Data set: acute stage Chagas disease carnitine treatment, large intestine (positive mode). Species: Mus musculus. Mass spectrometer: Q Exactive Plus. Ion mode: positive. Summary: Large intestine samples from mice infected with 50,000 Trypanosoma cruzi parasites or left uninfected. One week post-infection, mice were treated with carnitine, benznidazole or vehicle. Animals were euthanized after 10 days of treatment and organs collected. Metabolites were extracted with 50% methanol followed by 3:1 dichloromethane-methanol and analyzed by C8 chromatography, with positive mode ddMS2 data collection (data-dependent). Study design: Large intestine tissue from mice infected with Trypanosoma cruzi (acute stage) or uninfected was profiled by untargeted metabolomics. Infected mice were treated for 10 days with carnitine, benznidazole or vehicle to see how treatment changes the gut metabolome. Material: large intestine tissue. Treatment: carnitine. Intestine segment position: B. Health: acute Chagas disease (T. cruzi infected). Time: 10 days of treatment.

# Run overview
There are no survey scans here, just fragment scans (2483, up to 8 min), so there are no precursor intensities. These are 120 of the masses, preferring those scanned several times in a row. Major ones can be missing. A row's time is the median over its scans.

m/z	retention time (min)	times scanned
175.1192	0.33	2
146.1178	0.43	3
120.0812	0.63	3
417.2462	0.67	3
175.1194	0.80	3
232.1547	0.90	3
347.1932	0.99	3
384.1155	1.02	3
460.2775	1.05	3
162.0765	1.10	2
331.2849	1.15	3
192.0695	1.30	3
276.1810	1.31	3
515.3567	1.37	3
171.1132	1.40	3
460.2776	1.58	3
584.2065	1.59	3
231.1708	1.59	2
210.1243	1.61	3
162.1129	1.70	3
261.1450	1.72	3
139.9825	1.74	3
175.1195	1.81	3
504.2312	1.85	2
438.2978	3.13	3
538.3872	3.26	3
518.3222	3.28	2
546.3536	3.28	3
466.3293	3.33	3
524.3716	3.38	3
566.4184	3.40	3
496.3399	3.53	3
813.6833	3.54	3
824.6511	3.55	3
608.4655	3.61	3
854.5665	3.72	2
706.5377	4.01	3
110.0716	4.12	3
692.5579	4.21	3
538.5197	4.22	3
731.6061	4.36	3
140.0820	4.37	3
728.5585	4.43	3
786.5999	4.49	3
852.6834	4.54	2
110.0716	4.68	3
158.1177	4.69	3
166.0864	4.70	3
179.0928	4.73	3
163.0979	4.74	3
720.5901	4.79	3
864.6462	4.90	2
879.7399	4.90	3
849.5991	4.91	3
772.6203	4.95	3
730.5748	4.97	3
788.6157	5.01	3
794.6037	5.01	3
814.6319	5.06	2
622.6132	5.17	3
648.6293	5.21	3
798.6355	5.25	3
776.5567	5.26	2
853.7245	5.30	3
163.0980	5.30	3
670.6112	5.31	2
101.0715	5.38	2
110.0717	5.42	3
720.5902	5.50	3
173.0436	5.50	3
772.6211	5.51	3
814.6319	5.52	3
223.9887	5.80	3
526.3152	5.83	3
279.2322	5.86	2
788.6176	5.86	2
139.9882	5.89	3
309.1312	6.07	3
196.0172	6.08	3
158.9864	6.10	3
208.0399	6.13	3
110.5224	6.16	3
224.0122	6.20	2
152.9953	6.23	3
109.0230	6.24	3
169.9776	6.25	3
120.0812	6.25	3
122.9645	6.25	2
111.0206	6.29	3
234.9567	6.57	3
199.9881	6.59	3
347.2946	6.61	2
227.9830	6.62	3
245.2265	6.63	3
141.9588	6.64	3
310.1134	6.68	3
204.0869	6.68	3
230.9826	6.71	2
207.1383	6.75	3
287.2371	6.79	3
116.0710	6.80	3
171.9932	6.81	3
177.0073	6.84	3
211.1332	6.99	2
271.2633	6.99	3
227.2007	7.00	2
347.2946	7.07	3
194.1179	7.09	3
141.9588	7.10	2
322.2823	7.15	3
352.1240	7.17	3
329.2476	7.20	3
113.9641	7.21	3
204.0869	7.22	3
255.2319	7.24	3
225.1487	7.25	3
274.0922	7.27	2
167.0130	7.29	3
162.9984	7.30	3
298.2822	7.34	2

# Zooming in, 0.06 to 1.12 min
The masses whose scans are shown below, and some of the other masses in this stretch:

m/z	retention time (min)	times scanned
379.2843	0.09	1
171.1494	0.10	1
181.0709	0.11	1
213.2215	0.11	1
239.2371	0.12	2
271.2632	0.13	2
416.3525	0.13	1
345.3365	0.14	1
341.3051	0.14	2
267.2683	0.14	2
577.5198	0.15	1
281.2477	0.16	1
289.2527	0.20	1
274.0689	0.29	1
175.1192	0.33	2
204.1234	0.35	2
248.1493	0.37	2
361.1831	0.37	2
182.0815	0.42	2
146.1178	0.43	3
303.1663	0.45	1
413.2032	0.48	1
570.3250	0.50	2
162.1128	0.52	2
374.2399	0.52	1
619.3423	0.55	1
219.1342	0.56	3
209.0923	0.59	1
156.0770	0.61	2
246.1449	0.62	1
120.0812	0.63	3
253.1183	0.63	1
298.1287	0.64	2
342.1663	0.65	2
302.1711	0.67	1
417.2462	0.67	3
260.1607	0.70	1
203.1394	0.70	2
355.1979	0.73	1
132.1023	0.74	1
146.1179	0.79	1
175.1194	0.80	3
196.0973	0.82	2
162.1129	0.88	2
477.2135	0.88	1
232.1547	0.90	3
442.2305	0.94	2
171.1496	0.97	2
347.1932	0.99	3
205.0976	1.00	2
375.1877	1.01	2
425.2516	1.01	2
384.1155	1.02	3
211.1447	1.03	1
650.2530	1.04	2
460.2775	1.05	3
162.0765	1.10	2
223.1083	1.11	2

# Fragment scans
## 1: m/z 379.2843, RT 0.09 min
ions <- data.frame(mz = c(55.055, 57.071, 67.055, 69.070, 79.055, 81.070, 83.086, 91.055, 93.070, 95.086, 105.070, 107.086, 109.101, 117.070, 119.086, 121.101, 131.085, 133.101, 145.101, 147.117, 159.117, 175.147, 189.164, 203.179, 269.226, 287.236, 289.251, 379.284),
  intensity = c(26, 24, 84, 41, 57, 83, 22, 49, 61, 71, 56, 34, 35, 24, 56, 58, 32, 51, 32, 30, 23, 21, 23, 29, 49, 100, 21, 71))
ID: Fragment formulas: 287.236 C20H31O+, 67.055 C5H7+. Tentatively the lipid MG 20:4 (C23H38O4, [M+H]+). (p = 0.55)

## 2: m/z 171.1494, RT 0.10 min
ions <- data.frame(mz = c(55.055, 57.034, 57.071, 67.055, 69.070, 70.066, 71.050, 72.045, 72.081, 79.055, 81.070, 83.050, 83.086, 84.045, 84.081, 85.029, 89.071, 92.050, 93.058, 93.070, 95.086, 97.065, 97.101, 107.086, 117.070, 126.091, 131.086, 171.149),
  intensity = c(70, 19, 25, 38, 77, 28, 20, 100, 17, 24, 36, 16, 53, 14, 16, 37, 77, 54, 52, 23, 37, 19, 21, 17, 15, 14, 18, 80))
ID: Peaks explained: 89.071 C3H9N2O+, 72.045 C3H6NO+, 69.070 C5H9+. Ion formula probably C9H19N2O+. (p = 0.54)

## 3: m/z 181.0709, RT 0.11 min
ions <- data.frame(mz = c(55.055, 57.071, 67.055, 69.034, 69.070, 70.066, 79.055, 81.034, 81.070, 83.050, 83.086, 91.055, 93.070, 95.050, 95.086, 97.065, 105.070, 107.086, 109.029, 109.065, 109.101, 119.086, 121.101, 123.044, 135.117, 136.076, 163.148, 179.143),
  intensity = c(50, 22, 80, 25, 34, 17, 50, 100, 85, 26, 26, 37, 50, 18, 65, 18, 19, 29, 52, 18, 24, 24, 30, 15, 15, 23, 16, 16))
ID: By mass alone: 70.066 C4H8N+. Possible markers: 70.066 (proline immonium).

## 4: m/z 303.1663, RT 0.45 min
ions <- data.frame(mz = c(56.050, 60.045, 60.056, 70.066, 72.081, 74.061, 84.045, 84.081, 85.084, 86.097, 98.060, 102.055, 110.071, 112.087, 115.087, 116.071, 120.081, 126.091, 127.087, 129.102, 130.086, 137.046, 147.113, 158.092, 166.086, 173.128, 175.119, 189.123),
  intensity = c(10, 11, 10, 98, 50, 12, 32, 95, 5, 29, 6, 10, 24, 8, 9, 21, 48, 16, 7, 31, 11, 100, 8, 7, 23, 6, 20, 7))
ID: Ion formula probably C12H23N4O5+. The call may need more than this one scan. (p = 0.74).
Possible structures for C12H22N4O5 [M+H]+ (probability): Gly-Val-Gln, CC(C)C(NC(=O)CN)C(=O)NC(CCC(N)=O)C(=O)O, p=21%; Val-Gly-Gln, CC(C)C(N)C(=O)NCC(=O)NC(CCC(N)=O)C(=O)O, p=3%; not listed, p=76%

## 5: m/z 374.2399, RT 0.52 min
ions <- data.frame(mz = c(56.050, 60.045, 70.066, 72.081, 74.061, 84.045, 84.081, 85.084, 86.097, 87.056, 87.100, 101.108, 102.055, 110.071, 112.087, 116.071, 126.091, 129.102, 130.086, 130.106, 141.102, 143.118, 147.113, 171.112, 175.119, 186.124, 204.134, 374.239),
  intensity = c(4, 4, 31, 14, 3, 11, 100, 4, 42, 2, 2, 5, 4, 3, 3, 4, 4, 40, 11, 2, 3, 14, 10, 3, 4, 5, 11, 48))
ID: Assigned product ions: 86.097 C5H12N+, 84.081 C5H10N+. C16H32N5O5+; most likely C16H31N5O5 as [M+H]+. No structure assigned. (p = 0.97).
Possible structures for C16H31N5O5 [M+H]+ (probability): CC(C)CC(NC(=O)CN)C(=O)NCC(=O)NC(CCCCN)C(=O)O (in silico), p=19%; not listed, p=81%

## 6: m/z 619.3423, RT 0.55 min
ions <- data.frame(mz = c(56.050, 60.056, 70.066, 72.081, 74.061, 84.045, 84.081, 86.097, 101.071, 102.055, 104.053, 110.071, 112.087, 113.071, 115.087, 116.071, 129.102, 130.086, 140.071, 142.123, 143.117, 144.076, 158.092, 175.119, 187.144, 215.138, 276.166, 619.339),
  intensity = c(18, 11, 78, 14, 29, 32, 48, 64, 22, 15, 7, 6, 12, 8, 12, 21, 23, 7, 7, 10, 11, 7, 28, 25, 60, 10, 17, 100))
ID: By mass alone: 86.097 C5H12N+, 84.081 C5H10N+, 84.045 C4H6NO+, 74.061 C3H8NO+, 70.066 C4H8N+. Possible markers: 86.097 (leucine or isoleucine immonium), 84.081 (lysine or pipecolate immonium), 84.045 (glutamate or glutamine fragment).

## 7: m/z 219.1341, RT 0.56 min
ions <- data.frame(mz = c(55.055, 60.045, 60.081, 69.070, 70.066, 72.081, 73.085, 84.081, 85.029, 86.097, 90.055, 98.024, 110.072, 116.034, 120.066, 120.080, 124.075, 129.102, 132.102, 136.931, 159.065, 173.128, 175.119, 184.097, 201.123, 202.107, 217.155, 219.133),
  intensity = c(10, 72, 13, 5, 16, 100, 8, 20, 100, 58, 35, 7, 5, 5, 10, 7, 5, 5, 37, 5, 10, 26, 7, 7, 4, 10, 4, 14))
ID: Assigned ions: 86.097 C5H12N+, 85.029 C4H5O2+, 72.081 C4H10N+, 60.045 C2H6NO+. C9H19N2O4+; most likely C9H18N2O4 as [M+H]+. No structure assigned. (p = 0.96)

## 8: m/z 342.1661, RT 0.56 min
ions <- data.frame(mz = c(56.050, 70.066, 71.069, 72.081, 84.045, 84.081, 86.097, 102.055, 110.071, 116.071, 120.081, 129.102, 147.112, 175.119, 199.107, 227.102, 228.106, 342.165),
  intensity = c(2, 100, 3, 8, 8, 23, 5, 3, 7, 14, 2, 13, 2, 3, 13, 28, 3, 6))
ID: Assigned product ions: 227.102 C10H15N2O4+, 199.107 C9H15N2O3+, 116.071 C5H10NO2+, 102.055 C4H8NO2+, 84.045 C4H6NO+, 70.066 C4H8N+. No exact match. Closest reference: Miridesap, O=C(O)C1CCCN1C(=O)CCCCC(=O)N1CCCC1C(=O)O ([M+H]+ 341.1707), shifted by +0.9952 (+N -CH). 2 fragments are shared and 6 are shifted. Ion C15H24N3O6+, neutral C15H23N3O6. The scaffold is a hypothesis.

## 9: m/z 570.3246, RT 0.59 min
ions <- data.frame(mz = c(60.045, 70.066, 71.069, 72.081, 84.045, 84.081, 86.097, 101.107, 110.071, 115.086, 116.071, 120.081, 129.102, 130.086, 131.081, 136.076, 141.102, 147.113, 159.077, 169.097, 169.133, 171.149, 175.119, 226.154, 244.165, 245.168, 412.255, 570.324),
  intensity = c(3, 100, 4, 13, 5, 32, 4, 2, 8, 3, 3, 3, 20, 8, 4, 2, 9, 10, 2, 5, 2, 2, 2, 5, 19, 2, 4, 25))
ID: Assigned product ions: 147.113 C6H15N2O2+, 141.102 C7H13N2O+, 129.102 C6H13N2O+, 84.081 C5H10N+, 72.081 C4H10N+, 70.066 C4H8N+. C25H44N7O8+; most likely C25H43N7O8 as [M+H]+. No structure assigned. (p = 0.96).
Possible structures for C25H43N7O8 [M+H]+ (probability): CC(NC(=O)C(N)CO)C(=O)N1CCCC1C(=O)NC(C)C(=O)N1CCCC1C(=O)NC(CCCCN)C(=O)O (in silico), p=17%; not listed, p=83%

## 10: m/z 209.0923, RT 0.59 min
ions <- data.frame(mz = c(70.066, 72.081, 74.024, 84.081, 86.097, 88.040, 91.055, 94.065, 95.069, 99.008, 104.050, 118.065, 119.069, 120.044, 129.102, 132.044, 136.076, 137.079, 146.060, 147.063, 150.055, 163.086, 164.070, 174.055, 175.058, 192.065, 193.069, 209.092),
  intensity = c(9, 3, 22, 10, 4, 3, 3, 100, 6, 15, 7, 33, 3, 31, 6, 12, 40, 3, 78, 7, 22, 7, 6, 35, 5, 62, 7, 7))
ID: Fragment formulas: 146.060 C9H8NO+, 94.065 C6H8N+. Neutral formula C10H12N2O3 ([M+H]+); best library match Kynurenine, SMILES Nc1ccccc1C(=O)CC(N)C(=O)O.

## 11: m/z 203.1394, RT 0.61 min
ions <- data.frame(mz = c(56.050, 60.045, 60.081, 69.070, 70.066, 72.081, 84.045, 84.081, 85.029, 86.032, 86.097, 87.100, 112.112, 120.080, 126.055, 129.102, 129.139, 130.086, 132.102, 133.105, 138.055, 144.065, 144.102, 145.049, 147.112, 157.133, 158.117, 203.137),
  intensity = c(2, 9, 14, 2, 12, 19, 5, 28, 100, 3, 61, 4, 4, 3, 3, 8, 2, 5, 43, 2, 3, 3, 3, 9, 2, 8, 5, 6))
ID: Fragments: 132.102 C6H14NO2+, 86.097 C5H12N+, 85.029 C4H5O2+, 84.081 C5H10N+, 72.081 C4H10N+, 60.081 C3H10N+. C9H19N2O3+; most likely C9H18N2O3 as [M+H]+. No structure assigned. (p = 0.76)

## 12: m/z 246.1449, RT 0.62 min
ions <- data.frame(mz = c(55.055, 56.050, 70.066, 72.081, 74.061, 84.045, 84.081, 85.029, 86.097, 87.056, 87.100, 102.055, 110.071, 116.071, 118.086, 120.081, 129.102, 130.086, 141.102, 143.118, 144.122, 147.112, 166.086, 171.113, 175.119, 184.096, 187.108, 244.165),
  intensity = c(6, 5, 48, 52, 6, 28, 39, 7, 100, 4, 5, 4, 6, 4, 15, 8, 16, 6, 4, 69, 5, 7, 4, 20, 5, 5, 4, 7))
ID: Fragments: 143.118 C7H15N2O+, 86.097 C5H12N+, 72.081 C4H10N+. C10H20N3O4+; most likely C10H19N3O4 as [M+H]+. No structure assigned. (p = 0.97).
Possible structures for C10H19N3O4 [M+H]+ (probability): Gly-Leu-Gly, CC(C)CC(NC(=O)CN)C(=O)NCC(=O)O, p=10%; Gly-Ile-Gly, CCC(C)C(NC(=O)CN)C(=O)NCC(=O)O, p=6%; not listed, p=84%

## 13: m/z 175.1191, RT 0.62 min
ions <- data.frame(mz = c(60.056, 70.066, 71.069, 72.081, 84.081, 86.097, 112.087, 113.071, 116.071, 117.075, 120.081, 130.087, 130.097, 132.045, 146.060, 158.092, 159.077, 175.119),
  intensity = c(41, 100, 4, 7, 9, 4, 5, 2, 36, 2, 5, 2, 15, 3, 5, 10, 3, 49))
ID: Losses: H3N (ammonia) to 158.092. Neutral formula C6H14N4O2 ([M+H]+); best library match Arginine, SMILES N=C(N)NCCCC(N)C(=O)O.

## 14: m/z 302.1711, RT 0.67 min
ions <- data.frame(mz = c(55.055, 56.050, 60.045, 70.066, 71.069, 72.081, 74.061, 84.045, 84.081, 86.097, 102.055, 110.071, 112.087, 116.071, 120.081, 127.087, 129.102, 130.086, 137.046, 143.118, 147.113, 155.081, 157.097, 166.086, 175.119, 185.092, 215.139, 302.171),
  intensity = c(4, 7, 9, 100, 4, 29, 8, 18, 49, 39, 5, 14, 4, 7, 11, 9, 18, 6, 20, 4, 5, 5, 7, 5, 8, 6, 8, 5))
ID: Assigned ions: 86.097 C5H12N+, 84.081 C5H10N+, 70.066 C4H8N+. C13H24N3O5+; most likely C13H23N3O5 as [M+H]+. No structure assigned. (p = 1.00). Likely class: Carboxylic acids and derivatives.
Possible structures for C13H23N3O5 [M+H]+ (probability): Ser-Pro-Val, CC(C)C(NC(=O)C1CCCN1C(=O)C(N)CO)C(=O)O, p=15%; Ser-Val-Pro, CC(C)C(NC(=O)C(N)CO)C(=O)N1CCCC1C(=O)O, p=10%; Pro-Ser-Val, CC(C)C(NC(=O)C(CO)NC(=O)C1CCCN1)C(=O)O, p=7%; not listed, p=68%

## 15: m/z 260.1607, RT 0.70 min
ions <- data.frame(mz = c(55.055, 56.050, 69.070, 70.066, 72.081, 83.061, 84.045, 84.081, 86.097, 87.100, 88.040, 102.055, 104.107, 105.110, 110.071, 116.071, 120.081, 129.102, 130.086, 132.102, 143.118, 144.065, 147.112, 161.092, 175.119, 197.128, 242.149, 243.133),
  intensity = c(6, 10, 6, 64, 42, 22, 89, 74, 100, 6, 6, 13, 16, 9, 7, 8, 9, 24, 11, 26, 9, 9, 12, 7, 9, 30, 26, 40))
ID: C11H22N3O4+; most likely C11H21N3O4 as [M+H]+. No structure assigned. (p = 0.95) Likely class: Carboxylic acids and derivatives.

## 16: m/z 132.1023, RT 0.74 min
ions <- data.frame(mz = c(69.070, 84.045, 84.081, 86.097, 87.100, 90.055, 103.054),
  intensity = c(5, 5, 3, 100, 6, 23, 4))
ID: Assigned product ions: 90.055 C3H8NO2+, 86.097 C5H12N+, 84.045 C4H6NO+, 69.070 C5H9+. Composition C6H14NO2+; not identified further. (p = 1.00) Likely class: Carboxylic acids and derivatives. May be an in-source fragment.

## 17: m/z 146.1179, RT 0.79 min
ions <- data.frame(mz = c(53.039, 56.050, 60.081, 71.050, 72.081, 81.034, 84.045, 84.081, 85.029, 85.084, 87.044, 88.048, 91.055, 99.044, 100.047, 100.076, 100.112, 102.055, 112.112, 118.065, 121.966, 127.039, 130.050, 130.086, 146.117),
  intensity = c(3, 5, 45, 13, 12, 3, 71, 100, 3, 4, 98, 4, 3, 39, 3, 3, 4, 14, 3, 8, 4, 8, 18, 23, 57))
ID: Assigned product ions: 87.044 C4H7O2+, 84.081 C5H10N+. Composition C7H16NO2+; not identified further. (p = 1.00)

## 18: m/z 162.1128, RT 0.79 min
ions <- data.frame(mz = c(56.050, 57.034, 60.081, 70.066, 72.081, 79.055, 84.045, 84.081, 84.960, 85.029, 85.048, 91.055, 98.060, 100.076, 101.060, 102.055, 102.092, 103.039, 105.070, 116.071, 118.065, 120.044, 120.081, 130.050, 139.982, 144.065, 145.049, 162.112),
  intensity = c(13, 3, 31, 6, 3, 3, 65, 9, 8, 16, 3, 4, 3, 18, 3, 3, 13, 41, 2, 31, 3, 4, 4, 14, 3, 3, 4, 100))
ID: Assigned product ions: 116.071 C5H10NO2+, 103.039 C4H7O3+, 84.045 C4H6NO+, 60.081 C3H10N+. Composition C7H16NO3+; not identified further. (p = 1.00)

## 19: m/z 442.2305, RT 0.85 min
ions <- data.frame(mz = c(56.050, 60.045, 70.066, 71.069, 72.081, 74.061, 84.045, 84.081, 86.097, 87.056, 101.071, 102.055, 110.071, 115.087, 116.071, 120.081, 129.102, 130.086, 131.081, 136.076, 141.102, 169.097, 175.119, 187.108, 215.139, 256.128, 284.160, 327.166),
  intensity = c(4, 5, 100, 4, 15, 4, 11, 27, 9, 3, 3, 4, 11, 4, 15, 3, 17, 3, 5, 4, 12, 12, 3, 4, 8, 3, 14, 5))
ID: Peaks explained: 129.102 C6H13N2O+, 116.071 C5H10NO2+, 84.081 C5H10N+, 70.066 C4H8N+. C19H32N5O7+; most likely C19H31N5O7 as [M+H]+. No structure assigned. (p = 0.94)

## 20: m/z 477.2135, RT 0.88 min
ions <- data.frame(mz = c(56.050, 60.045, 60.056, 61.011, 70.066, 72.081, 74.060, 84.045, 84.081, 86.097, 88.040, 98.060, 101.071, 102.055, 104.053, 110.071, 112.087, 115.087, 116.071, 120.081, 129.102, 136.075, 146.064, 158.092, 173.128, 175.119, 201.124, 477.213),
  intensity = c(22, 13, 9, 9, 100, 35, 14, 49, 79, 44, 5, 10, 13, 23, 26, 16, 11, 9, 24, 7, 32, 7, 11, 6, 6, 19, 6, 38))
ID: Assigned product ions: 84.081 C5H10N+, 70.066 C4H8N+. Composition C18H33N6O7S+; not identified further. (p = 0.98)

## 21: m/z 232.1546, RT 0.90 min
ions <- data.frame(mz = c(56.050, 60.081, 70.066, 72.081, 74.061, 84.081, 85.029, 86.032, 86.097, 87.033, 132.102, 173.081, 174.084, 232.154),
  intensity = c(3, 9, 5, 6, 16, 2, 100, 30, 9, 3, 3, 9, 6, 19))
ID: Assigned product ions: 173.081 C8H13O4+, 86.097 C5H12N+, 85.029 C4H5O2+, 74.061 C3H8NO+, 72.081 C4H10N+, 60.081 C3H10N+. [M+H]+ of CAR 4:0, C11H21NO4 (rule-based lipid annotation). The spectrum gives chain length, not branching or attachment site.

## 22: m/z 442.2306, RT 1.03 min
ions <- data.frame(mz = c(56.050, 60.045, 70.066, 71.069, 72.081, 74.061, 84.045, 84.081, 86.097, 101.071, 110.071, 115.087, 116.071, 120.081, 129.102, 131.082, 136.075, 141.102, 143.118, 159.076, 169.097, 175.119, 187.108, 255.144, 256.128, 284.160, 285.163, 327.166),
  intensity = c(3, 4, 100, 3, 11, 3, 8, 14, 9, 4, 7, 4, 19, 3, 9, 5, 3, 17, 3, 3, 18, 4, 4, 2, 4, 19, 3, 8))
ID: Fragment formulas: 284.160 C13H22N3O4+, 169.097 C8H13N2O2+, 141.102 C7H13N2O+, 116.071 C5H10NO2+, 84.081 C5H10N+, 70.066 C4H8N+. C19H32N5O7+; most likely C19H31N5O7 as [M+H]+. No structure assigned. (p = 0.95)

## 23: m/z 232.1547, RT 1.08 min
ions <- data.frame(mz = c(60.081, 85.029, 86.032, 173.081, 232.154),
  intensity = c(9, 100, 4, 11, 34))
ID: Fragments: 173.081 C8H13O4+, 85.029 C4H5O2+. [M+H]+ of CAR 4:0, C11H21NO4; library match, given at the level the spectrum supports.

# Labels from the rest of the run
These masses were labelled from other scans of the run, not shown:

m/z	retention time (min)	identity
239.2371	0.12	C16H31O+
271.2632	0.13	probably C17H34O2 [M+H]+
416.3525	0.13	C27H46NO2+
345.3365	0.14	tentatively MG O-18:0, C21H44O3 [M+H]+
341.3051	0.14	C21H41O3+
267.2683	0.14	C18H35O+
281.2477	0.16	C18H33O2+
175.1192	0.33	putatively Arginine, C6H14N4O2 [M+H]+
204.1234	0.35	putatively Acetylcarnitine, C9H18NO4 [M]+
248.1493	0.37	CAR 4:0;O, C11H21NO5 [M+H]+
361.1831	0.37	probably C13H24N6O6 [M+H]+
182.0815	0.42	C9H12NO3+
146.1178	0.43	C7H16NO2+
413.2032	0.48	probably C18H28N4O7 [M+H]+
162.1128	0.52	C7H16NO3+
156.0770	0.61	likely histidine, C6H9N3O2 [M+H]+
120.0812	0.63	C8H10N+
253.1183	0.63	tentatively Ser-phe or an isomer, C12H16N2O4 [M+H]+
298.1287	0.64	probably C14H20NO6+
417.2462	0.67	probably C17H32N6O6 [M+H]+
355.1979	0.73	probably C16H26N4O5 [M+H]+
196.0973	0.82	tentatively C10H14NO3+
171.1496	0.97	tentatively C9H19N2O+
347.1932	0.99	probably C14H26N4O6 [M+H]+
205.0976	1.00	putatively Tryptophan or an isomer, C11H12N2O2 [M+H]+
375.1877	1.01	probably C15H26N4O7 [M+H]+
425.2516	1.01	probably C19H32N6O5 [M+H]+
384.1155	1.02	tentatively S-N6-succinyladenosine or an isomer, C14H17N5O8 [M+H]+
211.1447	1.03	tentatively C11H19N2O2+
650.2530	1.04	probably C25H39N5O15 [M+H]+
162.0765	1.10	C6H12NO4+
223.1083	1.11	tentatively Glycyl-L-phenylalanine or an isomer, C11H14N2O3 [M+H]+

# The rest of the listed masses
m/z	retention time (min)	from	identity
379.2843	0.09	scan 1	tentatively MG 20:4, C23H38O4 [M+H]+
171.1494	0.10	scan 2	tentatively C9H19N2O+
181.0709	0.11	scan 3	no label
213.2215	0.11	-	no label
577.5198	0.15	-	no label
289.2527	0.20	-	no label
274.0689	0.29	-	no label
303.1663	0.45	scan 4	tentatively C12H23N4O5+
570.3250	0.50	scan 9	probably C25H43N7O8 [M+H]+
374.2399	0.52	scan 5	probably C16H31N5O5 [M+H]+
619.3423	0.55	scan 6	no label
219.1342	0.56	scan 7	probably C9H18N2O4 [M+H]+
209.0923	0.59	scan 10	putatively Kynurenine, C10H12N2O3 [M+H]+
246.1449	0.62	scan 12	probably C10H19N3O4 [M+H]+
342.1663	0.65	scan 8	probably C15H23N3O6 [M+H]+
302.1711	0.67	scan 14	probably C13H23N3O5 [M+H]+
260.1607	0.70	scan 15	probably C11H21N3O4 [M+H]+
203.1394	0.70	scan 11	probably C9H18N2O3 [M+H]+
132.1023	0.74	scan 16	C6H14NO2+
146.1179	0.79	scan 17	C7H16NO2+
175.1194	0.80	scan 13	putatively Arginine, C6H14N4O2 [M+H]+
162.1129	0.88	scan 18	C7H16NO3+
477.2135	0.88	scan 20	C18H33N6O7S+
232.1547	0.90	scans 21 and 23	CAR 4:0, C11H21NO4 [M+H]+
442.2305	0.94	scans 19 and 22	probably C19H31N5O7 [M+H]+
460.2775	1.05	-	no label